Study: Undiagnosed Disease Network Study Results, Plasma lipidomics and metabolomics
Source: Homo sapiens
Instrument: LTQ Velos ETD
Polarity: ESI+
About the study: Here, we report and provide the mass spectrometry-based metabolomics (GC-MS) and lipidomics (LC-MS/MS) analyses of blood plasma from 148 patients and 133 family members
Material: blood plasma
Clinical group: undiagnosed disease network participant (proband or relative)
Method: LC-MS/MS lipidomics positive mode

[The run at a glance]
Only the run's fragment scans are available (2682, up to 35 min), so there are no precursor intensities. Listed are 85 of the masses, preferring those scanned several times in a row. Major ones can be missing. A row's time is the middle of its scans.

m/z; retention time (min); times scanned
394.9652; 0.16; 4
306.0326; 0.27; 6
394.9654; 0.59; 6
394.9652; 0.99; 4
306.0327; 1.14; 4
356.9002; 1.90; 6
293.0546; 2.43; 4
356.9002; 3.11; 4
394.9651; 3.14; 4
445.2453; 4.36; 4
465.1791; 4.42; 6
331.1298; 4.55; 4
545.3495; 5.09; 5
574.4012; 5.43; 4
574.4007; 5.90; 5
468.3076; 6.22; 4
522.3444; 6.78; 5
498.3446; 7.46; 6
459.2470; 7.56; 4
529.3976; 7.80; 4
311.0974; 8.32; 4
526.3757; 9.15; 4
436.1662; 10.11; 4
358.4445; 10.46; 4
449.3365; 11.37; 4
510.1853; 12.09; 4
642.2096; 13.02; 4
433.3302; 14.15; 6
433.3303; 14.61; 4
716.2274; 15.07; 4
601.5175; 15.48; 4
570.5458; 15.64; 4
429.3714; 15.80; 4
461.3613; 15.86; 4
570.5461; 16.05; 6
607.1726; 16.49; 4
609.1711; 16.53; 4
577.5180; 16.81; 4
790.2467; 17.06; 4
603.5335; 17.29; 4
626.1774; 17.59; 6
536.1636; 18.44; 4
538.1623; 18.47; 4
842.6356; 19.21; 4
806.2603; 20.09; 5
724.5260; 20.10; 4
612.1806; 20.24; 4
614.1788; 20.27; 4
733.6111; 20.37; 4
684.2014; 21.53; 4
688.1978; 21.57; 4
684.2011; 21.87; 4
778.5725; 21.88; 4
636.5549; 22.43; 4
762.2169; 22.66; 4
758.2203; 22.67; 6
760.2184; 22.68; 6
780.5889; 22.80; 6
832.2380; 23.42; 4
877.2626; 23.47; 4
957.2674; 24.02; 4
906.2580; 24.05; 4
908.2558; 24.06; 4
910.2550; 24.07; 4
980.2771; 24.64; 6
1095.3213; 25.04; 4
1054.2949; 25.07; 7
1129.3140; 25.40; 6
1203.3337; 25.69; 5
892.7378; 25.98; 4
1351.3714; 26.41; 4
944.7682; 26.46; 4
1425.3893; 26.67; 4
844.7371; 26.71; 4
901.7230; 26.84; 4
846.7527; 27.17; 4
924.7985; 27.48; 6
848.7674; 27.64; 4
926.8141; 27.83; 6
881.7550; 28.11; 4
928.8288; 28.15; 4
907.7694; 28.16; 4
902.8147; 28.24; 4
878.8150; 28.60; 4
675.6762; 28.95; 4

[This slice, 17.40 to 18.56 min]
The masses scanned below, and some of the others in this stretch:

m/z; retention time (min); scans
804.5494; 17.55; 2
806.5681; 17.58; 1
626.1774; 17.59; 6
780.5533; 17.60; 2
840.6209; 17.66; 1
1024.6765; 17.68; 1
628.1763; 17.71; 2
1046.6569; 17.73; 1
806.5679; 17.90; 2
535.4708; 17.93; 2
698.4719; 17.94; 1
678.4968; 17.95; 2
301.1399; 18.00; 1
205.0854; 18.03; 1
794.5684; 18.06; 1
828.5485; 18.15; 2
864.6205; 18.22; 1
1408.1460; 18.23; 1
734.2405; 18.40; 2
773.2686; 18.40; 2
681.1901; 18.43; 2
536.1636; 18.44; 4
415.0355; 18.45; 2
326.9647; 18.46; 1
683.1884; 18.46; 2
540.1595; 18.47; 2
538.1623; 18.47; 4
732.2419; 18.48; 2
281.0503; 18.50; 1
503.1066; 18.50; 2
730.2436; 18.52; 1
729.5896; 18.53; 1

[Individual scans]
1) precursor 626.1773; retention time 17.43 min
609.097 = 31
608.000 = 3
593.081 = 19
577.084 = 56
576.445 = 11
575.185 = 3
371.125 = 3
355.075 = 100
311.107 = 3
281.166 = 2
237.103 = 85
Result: Reads as siloxane background ion. A better scan would help confirm this.

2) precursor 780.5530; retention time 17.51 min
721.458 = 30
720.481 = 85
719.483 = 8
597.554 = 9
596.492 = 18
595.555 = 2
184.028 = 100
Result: Ion formula probably C44H79NO8P+.
Annotated peaks: 184.028 C8H9O3P+•

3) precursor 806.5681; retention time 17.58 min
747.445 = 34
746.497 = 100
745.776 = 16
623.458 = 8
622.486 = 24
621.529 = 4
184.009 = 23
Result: Ion formula probably C46H81NO8P+. A better scan would help confirm this. Some main peaks are unassigned, so the spectrum may be mixed.

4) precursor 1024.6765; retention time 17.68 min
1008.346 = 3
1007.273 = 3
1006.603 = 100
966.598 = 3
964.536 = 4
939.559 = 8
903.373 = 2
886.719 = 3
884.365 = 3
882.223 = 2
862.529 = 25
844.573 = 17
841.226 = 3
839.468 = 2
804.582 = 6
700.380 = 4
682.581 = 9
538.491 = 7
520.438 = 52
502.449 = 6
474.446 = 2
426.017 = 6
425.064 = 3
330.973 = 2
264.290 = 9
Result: Ion formula probably C52H98NO18+. A better scan would help confirm this. Some main peaks are unassigned, so the spectrum may be mixed.

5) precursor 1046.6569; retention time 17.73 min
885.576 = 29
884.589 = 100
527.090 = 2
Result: Likely formula C52H97NO18 ([M+Na]+, ion C52H97NNaO18+). A better scan would help confirm this.
Chance of each structure for C52H97NO18 [M+Na]+: CCCCCCCCCCCCCC=CC(O)C(COC1OC(CO)C(OC2OC(CO)C(OC3OC(CO)C(O)C(O)C3O)C(O)C2O)C(O)C1O)NC(=O)CCCCCCCCCCCCCCC: 0.08 | iGb3Cer d18:1/16:0, CCCCCCCCCCCCCC=CC(O)C(COC1OC(CO)C(OC2OC(CO)C(O)C(OC3OC(CO)C(O)C(O)C3O)C2O)C(O)C1O)NC(=O)CCCCCCCCCCCCCCC: 0.05 | something else: 0.87

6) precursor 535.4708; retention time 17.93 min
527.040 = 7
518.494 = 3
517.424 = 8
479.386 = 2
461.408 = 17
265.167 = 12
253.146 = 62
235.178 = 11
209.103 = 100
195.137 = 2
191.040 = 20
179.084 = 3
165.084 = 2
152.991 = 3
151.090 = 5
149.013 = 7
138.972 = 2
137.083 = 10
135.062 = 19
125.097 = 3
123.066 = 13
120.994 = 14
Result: Composition C34H63O4+; not identified further. A better scan would help confirm this. Some main peaks are unassigned, so the spectrum may be mixed.

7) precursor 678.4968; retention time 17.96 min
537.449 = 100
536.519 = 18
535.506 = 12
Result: Ion formula probably C36H71NO8P+. The selected precursor is its M+2 isotope peak.

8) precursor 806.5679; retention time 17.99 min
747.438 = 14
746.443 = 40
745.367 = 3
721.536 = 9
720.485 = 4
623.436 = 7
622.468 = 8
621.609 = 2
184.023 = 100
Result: Ion formula probably C46H81NO8P+. A better scan would help confirm this.

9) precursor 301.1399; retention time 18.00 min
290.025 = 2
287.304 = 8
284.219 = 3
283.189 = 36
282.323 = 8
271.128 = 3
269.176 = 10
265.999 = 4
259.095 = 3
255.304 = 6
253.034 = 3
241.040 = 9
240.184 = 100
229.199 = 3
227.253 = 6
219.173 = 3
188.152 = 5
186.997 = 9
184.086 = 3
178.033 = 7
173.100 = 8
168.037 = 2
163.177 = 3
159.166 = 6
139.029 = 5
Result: Composition C16H22NaO4+; not identified further. This ion alone may not settle the call. Some main peaks are unassigned, so the spectrum may be mixed.

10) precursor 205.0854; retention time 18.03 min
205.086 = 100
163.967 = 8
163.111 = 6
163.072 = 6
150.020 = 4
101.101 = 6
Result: Ion formula probably C12H13O3+. A better scan would help confirm this.

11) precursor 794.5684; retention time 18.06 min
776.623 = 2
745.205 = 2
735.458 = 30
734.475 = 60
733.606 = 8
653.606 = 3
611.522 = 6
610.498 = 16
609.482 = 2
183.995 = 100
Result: Likely formula C45H80NO8P ([M+H]+, ion C45H81NO8P+). A better scan would help confirm this.
Annotated peaks: 610.498 C43H64NO+

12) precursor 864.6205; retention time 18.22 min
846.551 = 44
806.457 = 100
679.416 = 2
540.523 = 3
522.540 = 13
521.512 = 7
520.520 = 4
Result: Ion formula probably C46H88NO13+. The selected precursor is its M+2 isotope peak.

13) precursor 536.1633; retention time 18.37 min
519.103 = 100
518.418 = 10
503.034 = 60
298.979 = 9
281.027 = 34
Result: Reads as siloxane background ion. A better scan would help confirm this.

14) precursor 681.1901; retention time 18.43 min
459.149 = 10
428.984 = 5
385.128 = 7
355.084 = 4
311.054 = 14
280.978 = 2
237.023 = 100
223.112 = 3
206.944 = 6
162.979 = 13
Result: Candidate ion formulas, none certain: C29H39NaO15P+, score 0.46. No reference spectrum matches.

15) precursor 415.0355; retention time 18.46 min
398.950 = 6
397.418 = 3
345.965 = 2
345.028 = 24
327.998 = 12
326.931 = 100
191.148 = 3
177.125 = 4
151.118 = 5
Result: Reads as inorganic or metal-containing ion. A better scan would help confirm this.

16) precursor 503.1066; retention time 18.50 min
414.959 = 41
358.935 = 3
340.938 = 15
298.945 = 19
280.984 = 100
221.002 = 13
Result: Reads as siloxane background ion. A better scan would help confirm this.

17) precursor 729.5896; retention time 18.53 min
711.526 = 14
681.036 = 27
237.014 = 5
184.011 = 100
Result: Ion formula probably C41H82N2O6P+. A better scan would help confirm this.

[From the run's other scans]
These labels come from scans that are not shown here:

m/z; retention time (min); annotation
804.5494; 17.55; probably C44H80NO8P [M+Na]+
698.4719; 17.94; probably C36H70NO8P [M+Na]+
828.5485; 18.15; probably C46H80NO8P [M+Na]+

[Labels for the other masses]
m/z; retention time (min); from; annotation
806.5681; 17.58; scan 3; tentatively C46H81NO8P+ (the spectrum may be mixed)
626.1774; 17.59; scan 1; probably a siloxane background ion
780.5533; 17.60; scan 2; tentatively C44H79NO8P+
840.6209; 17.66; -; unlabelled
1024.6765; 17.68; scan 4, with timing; probably [M+H]+ of the molecule that gives 1046.6569 (C52H97NO18)
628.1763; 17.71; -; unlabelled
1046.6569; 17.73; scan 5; probably C52H97NO18 [M+Na]+
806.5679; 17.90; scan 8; tentatively C46H81NO8P+
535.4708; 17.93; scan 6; probably C34H63O4+ (the spectrum may be mixed)
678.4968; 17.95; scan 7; perhaps an isotope peak of C36H71NO8P+
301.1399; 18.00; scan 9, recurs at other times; probably C16H22NaO4+ (the spectrum may be mixed) (perhaps background, or a peak's tail)
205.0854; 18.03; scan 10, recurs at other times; tentatively C12H13O3+ (perhaps background, or a peak's tail)
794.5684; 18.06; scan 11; probably C45H80NO8P [M+H]+
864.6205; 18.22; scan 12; perhaps an isotope peak of C46H88NO13+
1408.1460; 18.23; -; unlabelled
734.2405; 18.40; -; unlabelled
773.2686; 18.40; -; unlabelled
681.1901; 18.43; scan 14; unlabelled
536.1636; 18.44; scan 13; probably a siloxane background ion
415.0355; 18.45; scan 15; probably an inorganic or metal-containing ion
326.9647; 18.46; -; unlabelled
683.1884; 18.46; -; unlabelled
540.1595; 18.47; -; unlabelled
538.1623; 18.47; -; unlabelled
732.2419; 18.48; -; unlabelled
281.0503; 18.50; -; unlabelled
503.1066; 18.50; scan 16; probably a siloxane background ion
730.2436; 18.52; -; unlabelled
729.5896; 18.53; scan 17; tentatively C41H82N2O6P+

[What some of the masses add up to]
- At 17.73 min, 2 masses probably come from one molecule, C52H97NO18: 1046.6569 [M+Na]+ and 1024.6765 [M+H]+.